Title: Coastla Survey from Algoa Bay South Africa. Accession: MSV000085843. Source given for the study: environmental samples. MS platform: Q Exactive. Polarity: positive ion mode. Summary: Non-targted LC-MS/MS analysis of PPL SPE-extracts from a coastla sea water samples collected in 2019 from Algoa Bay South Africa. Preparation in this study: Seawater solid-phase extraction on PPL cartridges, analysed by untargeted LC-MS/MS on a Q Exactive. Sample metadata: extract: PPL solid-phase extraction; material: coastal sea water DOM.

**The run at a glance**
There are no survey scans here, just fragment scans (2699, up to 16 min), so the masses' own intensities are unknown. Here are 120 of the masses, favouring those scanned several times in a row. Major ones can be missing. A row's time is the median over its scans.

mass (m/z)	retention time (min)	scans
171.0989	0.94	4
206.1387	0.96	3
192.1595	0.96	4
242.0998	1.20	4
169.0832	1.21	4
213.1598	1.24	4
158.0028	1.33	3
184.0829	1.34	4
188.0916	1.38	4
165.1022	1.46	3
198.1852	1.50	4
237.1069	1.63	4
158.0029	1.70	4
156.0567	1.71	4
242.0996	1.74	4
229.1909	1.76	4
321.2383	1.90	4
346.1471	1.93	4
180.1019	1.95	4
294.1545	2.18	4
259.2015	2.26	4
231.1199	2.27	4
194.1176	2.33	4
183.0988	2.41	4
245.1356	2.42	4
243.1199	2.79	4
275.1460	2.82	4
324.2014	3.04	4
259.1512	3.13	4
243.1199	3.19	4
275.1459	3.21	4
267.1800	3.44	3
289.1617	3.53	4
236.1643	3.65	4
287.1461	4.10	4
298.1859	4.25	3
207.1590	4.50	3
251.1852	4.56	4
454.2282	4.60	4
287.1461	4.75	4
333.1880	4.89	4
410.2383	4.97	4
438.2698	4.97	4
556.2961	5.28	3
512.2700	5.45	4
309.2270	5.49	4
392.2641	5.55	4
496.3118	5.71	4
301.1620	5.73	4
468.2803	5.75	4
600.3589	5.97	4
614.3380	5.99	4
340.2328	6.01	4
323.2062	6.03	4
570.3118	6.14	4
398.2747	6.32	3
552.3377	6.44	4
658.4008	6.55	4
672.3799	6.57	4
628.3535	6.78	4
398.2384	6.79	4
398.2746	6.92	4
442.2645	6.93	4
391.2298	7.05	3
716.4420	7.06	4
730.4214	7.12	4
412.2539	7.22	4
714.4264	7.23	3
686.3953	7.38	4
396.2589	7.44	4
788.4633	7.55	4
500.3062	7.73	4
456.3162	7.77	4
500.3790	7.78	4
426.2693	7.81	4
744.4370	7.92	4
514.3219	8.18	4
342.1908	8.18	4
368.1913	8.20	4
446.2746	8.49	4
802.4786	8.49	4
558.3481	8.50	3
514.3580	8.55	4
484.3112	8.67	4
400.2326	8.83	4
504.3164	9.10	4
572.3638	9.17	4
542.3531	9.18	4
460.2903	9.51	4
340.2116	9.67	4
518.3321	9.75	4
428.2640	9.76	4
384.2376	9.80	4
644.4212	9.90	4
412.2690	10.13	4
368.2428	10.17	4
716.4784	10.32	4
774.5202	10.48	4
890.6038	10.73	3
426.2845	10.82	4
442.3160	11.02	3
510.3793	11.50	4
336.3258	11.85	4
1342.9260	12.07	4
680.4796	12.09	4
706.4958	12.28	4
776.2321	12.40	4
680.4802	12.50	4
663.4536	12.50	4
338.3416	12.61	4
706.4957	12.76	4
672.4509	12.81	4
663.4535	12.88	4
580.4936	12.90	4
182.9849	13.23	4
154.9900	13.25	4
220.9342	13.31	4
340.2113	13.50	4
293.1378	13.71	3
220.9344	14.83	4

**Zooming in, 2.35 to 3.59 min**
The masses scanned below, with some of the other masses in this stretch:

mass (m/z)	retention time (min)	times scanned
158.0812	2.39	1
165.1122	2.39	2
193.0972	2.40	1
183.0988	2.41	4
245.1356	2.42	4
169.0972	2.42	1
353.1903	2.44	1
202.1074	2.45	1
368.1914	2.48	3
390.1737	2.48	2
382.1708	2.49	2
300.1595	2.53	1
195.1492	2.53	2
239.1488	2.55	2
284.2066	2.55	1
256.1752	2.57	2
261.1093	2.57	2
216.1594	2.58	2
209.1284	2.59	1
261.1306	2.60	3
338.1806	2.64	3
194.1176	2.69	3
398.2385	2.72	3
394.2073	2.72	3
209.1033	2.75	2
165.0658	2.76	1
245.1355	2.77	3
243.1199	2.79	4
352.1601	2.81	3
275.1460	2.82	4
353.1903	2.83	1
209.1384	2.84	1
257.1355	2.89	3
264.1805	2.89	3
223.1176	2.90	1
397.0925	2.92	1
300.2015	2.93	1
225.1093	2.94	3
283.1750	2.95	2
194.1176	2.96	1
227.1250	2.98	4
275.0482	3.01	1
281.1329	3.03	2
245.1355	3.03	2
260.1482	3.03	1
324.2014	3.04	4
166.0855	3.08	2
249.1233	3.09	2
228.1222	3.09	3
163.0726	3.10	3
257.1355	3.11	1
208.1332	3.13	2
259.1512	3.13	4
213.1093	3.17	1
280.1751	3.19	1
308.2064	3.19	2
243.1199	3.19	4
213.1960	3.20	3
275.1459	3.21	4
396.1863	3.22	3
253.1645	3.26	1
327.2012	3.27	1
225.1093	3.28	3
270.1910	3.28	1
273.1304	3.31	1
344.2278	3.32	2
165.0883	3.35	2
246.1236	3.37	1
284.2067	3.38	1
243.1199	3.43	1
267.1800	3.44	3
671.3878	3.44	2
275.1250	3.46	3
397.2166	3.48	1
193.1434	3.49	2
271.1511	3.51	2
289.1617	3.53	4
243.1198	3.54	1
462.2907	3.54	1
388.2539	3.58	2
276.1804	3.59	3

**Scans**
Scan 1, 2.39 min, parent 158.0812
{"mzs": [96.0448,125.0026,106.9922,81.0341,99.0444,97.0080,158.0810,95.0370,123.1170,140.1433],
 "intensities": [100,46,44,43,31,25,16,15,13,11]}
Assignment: Peaks explained: 99.0444 C5H7O2+, 96.0448 C5H6NO+, 81.0341 C5H5O+. The ion is C7H12NO3+. (p = 0.99)

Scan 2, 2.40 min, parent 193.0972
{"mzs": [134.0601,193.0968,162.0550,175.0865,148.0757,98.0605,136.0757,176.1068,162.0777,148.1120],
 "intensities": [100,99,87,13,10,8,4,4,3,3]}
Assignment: The ion is C10H13N2O2+. (p = 1.00)

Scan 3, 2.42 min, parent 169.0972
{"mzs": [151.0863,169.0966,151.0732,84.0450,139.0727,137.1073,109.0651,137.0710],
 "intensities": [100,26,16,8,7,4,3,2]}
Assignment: Assigned product ions: 151.0863 C8H11N2O+, 84.0450 C4H6NO+. The ion is C8H13N2O2+. (p = 0.96).
Possible structures for C8H12N2O2 [M+H]+ (probability):
0.20 N-cyclopropyl-5-oxopyrrolidine-2-carboxamide, O=C1CCC(C(=O)NC2CC2)N1
0.04 4-(pyrrol-1-ylamino)butanoic acid, O=C(O)CCCNn1cccc1
0.76 other

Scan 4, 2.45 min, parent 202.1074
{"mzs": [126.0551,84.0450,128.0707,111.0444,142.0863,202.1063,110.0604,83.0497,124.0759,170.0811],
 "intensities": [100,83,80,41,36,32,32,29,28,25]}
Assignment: Fragment formulas: 128.0707 C6H10NO2+, 126.0551 C6H8NO2+, 111.0444 C6H7O2+, 84.0450 C4H6NO+. The ion is C9H16NO4+. (p = 1.00)

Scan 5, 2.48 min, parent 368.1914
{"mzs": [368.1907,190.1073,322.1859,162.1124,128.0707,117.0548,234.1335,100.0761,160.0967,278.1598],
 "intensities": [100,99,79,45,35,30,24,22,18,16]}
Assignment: Assigned ions: 322.1859 C14H28NO7+, 234.1335 C10H20NO5+, 190.1073 C8H16NO4+, 162.1124 C7H16NO3+, 128.0707 C6H10NO2+, 117.0548 C5H9O3+. The ion is C15H30NO9+. (p = 0.96) Likely class: Carboxylic acids and derivatives.

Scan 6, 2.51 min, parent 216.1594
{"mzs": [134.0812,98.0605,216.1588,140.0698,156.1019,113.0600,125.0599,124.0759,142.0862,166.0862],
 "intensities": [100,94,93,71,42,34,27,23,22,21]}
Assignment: Fragments: 156.1019 C8H14NO2+, 142.0862 C7H12NO2+, 134.0812 C5H12NO3+, 113.0600 C6H9O2+, 98.0605 C5H8NO+. Likely formula C11H21NO3 ([M+H]+, ion C11H22NO3+). (p = 0.98)

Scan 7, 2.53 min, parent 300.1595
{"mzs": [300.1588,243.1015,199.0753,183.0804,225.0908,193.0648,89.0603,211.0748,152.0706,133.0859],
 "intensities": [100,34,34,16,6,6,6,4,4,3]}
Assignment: Fragment formulas: 243.1015 C15H15O3+, 199.0753 C13H11O2+, 183.0804 C13H11O+. Likely formula C18H21NO3 ([M+H]+, ion C18H22NO3+). (p = 0.81).
Possible structures for C18H21NO3 [M+H]+ (probability):
0.21 Codeine, COc1ccc2c3c1OC1C(O)C=CC4C(C2)N(C)CCC341
0.06 COC1=CCC2C3Cc4ccc(O)c5c4C2(CCN3C)C1O5
0.05 Pseudocodeine, COc1ccc2c3c1OC1C=CC(O)C4C(C2)N(C)CCC314
0.68 other

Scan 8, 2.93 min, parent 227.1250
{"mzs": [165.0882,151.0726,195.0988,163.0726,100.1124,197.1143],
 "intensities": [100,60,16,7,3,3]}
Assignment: Losses from the precursor: CH4O to 195.0988. Ion formula probably C8H15N6O2+. Another ion of the same compound would help confirm this. (p = 0.67)

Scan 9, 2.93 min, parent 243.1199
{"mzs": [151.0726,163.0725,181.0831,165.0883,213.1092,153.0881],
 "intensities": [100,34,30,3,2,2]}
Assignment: Fragment formulas: 181.0831 C6H9N6O+, 163.0725 C6H7N6+. Ion formula probably C8H15N6O3+. (p = 0.61)

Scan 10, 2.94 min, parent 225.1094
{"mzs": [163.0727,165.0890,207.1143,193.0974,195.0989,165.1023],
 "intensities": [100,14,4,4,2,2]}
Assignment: Losses from the precursor: C2H4O2 to 165.0890. Ion formula probably C10H18NaO4+. The call may need more than this one scan. (p = 0.60)

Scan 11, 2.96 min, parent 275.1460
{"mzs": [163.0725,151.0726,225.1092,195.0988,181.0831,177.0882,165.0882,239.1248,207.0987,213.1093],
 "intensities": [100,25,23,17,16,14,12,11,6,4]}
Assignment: Losses from the precursor: 2 H2O to 239.1248. Fragments: 225.1092 C8H13N6O2+, 195.0988 C7H11N6O+. Ion formula probably C9H19N6O4+. (p = 0.61).
Possible structures for C9H18N6O4 [M+H]+ (probability):
0.09 COCN(CO)c1nc(N)nc(N(CO)COC)n1 (in silico)
0.07 COCN(COC)c1nc(N)nc(N(CO)CO)n1
0.04 COCNc1nc(NCOC)nc(N(CO)CO)n1
0.80 other

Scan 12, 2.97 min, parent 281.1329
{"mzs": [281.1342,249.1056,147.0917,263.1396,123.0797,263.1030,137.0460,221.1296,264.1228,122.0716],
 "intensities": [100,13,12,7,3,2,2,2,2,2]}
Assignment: The ion is C9H18N6NaO3+. Another ion of the same compound would help confirm this.

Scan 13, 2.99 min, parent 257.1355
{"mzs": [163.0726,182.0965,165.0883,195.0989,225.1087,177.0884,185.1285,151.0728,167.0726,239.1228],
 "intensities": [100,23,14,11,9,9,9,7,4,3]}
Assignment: Formula: undetermined. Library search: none.

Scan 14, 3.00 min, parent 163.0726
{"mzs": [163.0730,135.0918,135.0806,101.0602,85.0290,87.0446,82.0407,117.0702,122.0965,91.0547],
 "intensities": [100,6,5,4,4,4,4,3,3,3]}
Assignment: The ion at 82.0407 would be the monomer if this is a proton-bound dimer. Small ions: 101.0602 C5H9O2+, 91.0547 C7H7+, 87.0446 C4H7O2+, 85.0290 C4H5O2+. Often a marker: 91.0547 (benzyl or tropylium); isomers are possible. Formula: undetermined. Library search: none.

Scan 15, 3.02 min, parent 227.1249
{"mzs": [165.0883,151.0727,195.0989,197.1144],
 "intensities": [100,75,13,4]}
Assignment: Losses from the precursor: CH4O to 195.0989. Ion formula probably C8H15N6O2+. Another ion of the same compound would help confirm this. (p = 0.69)

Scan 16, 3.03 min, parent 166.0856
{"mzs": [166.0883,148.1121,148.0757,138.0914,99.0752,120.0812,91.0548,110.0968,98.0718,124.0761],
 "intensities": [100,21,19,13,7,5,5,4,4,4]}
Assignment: Losses from the precursor: H2O to 148.0757, CO to 138.0914, CH2O2 to 120.0812, C2H5NO2 to 91.0548. Small ions: 148.0757 C9H10NO+, 138.0914 C8H12NO+, 120.0812 C8H10N+, 110.0968 C7H12N+, 91.0548 C7H7+. Often a marker: 120.0812 (phenylalanine immonium), 91.0548 (benzyl or tropylium); isomers are possible. Formula: undetermined. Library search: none.

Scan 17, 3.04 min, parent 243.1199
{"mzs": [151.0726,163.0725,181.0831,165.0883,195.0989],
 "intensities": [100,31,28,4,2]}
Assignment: Ion formula probably C8H15N6O3+. (p = 0.61)

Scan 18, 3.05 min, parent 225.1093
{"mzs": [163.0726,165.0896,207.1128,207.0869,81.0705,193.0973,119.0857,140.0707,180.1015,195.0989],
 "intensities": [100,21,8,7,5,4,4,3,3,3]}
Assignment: Losses from the precursor: C2H4O2 to 165.0896. Ion formula probably C10H18NaO4+. The call may need more than this one scan. (p = 0.60)

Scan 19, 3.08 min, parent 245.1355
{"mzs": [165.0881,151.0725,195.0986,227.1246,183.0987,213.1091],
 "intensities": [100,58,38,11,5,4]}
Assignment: Losses from the precursor: H2O to 227.1246. Peaks explained: 195.0986 C7H11N6O+, 165.0881 C6H9N6+. Likely formula C8H16N6O3 ([M+H]+, ion C8H17N6O3+). (p = 0.70)

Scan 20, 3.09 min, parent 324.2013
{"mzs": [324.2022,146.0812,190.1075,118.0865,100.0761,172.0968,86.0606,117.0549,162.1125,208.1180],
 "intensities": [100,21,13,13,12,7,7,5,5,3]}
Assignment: Fragment formulas: 190.1075 C8H16NO4+, 146.0812 C6H12NO3+, 118.0865 C5H12NO2+, 100.0761 C5H10NO+. Likely formula C14H29NO7 ([M+H]+, ion C14H30NO7+). (p = 0.70)

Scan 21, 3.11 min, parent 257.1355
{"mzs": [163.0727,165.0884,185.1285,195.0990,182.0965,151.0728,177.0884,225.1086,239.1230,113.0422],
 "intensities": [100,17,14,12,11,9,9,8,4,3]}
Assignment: Formula: undetermined. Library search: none.

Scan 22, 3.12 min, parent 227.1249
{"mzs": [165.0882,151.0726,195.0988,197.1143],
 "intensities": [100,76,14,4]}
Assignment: Losses from the precursor: CH4O to 195.0988. Ion formula probably C8H15N6O2+. Another ion of the same compound would help confirm this. (p = 0.69)

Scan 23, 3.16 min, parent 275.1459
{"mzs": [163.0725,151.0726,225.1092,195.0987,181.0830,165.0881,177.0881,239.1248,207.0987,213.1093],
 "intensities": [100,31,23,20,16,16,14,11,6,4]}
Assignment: Losses from the precursor: 2 H2O to 239.1248. Assigned product ions: 225.1092 C8H13N6O2+, 195.0987 C7H11N6O+. Ion formula probably C9H19N6O4+. (p = 0.61).
Possible structures for C9H18N6O4 [M+H]+ (probability):
0.09 COCN(CO)c1nc(N)nc(N(CO)COC)n1 (in silico)
0.07 COCN(COC)c1nc(N)nc(N(CO)CO)n1
0.04 COCNc1nc(NCOC)nc(N(CO)CO)n1
0.80 other

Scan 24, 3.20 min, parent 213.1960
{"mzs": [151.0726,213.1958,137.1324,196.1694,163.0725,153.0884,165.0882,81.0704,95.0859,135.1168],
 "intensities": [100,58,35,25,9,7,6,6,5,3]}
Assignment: Losses from the precursor: NH3 to 196.1694. Assigned product ions: 196.1694 C12H22NO+, 137.1324 C10H17+, 95.0859 C7H11+, 81.0704 C6H9+. Ion formula probably C12H25N2O+.

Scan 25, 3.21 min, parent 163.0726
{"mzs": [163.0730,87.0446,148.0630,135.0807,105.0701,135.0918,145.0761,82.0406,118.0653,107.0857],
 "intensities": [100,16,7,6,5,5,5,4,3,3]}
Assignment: Small ions: 118.0653 C8H8N+, 107.0857 C8H11+, 87.0446 C4H7O2+, 82.0406 C3H4N3+. Formula: undetermined. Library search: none.

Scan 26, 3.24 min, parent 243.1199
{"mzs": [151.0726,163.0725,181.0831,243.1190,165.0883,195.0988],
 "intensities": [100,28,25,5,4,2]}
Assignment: Assigned ions: 181.0831 C6H9N6O+, 165.0883 C6H9N6+, 163.0725 C6H7N6+. Ion formula probably C8H15N6O3+. (p = 0.61)

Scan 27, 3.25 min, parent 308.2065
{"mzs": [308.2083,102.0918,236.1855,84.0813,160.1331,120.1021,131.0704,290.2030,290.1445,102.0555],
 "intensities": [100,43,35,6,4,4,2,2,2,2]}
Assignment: Fragment formulas: 236.1855 C11H26NO4+, 160.1331 C8H18NO2+, 131.0704 C6H11O3+, 120.1021 C5H14NO2+, 102.0918 C5H12NO+, 84.0813 C5H10N+. Ion formula probably C14H30NO6+. (p = 0.53)

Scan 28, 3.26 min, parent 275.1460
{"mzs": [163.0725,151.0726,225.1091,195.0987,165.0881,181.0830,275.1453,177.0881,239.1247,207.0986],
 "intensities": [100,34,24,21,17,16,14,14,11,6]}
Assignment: Losses from the precursor: 2 H2O to 239.1247. Tentatively 2,5,8,11,14-Pentaoxahexadecan-16-ol, COCCOCCOCCOCCOCCO or a related isomer (C11H24O6, [M+Na]+). (p = 0.52) Likely class: Organooxygen compounds. Another ion of the same compound would help confirm this.

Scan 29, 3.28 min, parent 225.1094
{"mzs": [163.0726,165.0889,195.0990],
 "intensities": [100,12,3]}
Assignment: Losses from the precursor: C2H4O2 to 165.0889. Ion formula probably C10H18NaO4+. The call may need more than this one scan. (p = 0.63)

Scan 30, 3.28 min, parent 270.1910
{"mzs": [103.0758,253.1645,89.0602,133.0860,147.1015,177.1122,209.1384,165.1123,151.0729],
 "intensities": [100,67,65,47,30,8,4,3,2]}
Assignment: Elutes with scan 28, and the two masses fit one molecule, C11H24O6, as [M+Na]+ there and [M+NH4]+ here. Assigned product ions: 253.1645 C11H25O6+, 133.0860 C6H13O3+, 103.0758 C5H11O2+, 89.0602 C4H9O2+. C11H24O6, seen as [M+NH4]+; assigned to 2,5,8,11,14-Pentaoxahexadecan-16-ol, COCCOCCOCCOCCOCCO. (p = 0.95). Likely class: Organooxygen compounds.
Possible structures for C11H24O6 [M+NH4]+ (probability):
0.95 2,5,8,11,14-Pentaoxahexadecan-16-ol, COCCOCCOCCOCCOCCO
0.05 other

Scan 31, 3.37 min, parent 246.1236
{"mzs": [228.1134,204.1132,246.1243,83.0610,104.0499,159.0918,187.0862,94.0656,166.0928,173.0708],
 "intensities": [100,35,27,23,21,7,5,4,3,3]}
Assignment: Peaks explained: 228.1134 C13H14N3O+, 204.1132 C11H14N3O+. [M+H]+ of 4-Acetamidoantipyrine (C13H15N3O2); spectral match. Cn1c(C)c(NC(C)=O)c(=O)n1-c1ccccc1. (Organoheterocyclic compounds > Azoles)

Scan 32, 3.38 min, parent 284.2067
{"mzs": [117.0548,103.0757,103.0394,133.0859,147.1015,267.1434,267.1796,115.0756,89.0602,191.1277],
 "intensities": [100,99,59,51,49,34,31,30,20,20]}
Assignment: Assigned product ions: 133.0859 C6H13O3+, 117.0548 C5H9O3+, 103.0757 C5H11O2+, 103.0394 C4H7O3+. Likely formula C12H26O6 ([M+NH4]+, ion C12H30NO6+). (p = 0.97)

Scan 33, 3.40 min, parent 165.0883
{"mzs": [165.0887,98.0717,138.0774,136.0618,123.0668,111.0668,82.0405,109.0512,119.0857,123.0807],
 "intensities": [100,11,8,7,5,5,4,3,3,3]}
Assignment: Peaks explained: 138.0774 C5H8N5+, 136.0618 C5H6N5+, 98.0717 C4H8N3+. Ion formula probably C6H9N6+. (p = 0.67)

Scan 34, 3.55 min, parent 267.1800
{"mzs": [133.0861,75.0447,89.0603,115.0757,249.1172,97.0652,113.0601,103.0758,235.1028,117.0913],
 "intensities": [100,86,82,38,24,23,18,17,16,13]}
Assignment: Appears at about the same time as scan 32, and together they fit one molecule, C12H26O6, as [M+NH4]+ there and [M+H]+ here. So this ion is probably C12H27O6+.

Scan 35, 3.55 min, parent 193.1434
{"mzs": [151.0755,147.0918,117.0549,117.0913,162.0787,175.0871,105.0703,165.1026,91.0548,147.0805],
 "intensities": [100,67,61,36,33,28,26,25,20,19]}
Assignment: Assigned product ions: 117.0913 C6H13O2+, 105.0703 C8H9+, 91.0548 C7H7+. Likely formula C9H20O4 ([M+H]+, ion C9H21O4+).

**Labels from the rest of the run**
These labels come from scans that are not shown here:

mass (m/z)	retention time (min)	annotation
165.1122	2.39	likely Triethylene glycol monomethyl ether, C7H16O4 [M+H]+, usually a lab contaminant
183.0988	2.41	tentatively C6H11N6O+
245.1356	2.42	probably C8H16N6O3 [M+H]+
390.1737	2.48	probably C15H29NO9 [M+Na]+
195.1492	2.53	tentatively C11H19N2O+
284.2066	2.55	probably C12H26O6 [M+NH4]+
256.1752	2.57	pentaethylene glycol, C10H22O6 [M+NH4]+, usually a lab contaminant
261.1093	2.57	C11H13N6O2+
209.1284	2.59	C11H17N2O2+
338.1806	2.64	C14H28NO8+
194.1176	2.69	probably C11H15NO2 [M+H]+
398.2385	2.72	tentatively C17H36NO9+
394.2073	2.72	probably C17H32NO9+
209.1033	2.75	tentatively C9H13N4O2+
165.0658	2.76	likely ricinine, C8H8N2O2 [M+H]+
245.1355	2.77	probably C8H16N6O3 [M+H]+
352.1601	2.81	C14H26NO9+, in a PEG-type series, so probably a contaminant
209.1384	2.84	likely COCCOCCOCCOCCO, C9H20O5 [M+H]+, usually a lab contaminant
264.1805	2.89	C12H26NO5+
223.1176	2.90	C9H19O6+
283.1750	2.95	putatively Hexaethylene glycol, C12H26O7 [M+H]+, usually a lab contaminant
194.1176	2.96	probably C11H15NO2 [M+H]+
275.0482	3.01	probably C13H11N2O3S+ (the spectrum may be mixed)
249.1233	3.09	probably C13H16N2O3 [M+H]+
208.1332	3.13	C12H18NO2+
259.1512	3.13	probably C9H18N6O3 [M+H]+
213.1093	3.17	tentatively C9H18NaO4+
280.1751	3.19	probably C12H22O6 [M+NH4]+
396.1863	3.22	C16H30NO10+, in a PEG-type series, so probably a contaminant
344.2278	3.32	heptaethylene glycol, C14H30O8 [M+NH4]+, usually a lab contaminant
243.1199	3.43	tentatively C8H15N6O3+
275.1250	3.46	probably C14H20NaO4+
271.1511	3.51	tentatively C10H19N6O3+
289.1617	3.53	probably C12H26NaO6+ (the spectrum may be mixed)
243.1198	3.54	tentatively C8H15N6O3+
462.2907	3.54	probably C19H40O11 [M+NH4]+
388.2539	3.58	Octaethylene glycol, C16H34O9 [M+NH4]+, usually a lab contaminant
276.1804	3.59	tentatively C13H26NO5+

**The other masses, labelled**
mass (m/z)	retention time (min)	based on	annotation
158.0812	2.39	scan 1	C7H12NO3+
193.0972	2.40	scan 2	C10H13N2O2+
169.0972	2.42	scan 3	C8H13N2O2+
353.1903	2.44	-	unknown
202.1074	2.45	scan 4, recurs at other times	C9H16NO4+ (perhaps background, or a peak's tail)
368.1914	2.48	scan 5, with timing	probably [M+H]+ of the molecule that gives 390.1737 (C15H29NO9)
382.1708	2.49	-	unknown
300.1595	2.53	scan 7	probably C18H21NO3 [M+H]+
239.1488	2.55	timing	probably [M+H]+ of the molecule that gives 256.1752 (pentaethylene glycol), usually a lab contaminant
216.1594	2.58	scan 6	probably C11H21NO3 [M+H]+
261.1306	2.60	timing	probably [M+Na]+ of the molecule that gives 256.1752 (pentaethylene glycol), usually a lab contaminant
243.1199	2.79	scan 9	tentatively C8H15N6O3+
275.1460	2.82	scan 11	tentatively C9H19N6O4+
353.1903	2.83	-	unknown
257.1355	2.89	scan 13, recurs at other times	unknown (perhaps background, or a peak's tail)
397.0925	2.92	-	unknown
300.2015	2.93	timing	probably [M+NH4]+ of the molecule that gives 283.1750 (putatively Hexaethylene glycol), usually a lab contaminant
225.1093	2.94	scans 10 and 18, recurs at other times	tentatively C10H18NaO4+ (perhaps background, or a peak's tail)
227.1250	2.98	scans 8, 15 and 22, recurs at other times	tentatively C8H15N6O2+ (perhaps background, or a peak's tail)
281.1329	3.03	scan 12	probably C9H18N6NaO3+
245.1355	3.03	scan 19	probably C8H16N6O3 [M+H]+
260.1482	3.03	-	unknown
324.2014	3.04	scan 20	probably C14H29NO7 [M+H]+
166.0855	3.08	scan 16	unknown
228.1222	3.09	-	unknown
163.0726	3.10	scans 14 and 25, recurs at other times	unknown (perhaps background, or a peak's tail)
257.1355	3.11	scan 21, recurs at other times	unknown (perhaps background, or a peak's tail)
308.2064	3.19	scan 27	tentatively C14H30NO6+
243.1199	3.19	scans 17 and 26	tentatively C8H15N6O3+
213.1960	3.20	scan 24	tentatively C12H25N2O+
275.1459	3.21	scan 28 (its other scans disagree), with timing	probably [M+Na]+ of the molecule that gives 270.1910 (2,5,8,11,14-Pentaoxahexadecan-16-ol), usually a lab contaminant
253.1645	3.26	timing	probably [M+H]+ of the molecule that gives 270.1910 (2,5,8,11,14-Pentaoxahexadecan-16-ol), usually a lab contaminant
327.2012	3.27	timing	probably [M+H]+ of the molecule that gives 344.2278 (heptaethylene glycol), usually a lab contaminant
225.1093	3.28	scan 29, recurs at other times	tentatively C10H18NaO4+ (perhaps background, or a peak's tail)
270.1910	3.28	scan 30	2,5,8,11,14-Pentaoxahexadecan-16-ol, C11H24O6 [M+NH4]+, usually a lab contaminant
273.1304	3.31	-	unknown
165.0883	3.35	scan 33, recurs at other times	tentatively C6H9N6+ (perhaps background, or a peak's tail)
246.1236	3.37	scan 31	putatively 4-Acetamidoantipyrine, C13H15N3O2 [M+H]+
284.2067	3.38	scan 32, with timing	probably [M+NH4]+ of the molecule that gives 267.1800 (C12H26O6)
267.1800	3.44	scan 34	probably C12H26O6 [M+H]+
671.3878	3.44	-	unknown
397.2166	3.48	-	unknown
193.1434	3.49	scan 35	probably C9H20O4 [M+H]+

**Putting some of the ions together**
- At 2.48 min, 2 masses probably come from one molecule, C15H29NO9: 390.1737 [M+Na]+ and 368.1914 [M+H]+.
- At 2.57 min, 3 masses probably come from one molecule, pentaethylene glycol (C10H22O6), usually a lab contaminant: 256.1752 [M+NH4]+, 239.1488 [M+H]+ and 261.1306 [M+Na]+.
- At 2.95 min, 2 masses probably come from one molecule, putatively Hexaethylene glycol (C12H26O7), usually a lab contaminant: 283.1750 [M+H]+ and 300.2015 [M+NH4]+.
- At 3.28 min, 3 masses probably come from one molecule, 2,5,8,11,14-Pentaoxahexadecan-16-ol (C11H24O6), usually a lab contaminant: 270.1910 [M+NH4]+, 253.1645 [M+H]+ and 275.1459 [M+Na]+.
- At 3.32 min, 2 masses probably come from one molecule, heptaethylene glycol (C14H30O8), usually a lab contaminant: 344.2278 [M+NH4]+ and 327.2012 [M+H]+.
- At 3.44 min, 2 masses probably come from one molecule, C12H26O6: 267.1800 [M+H]+ and 284.2067 [M+NH4]+.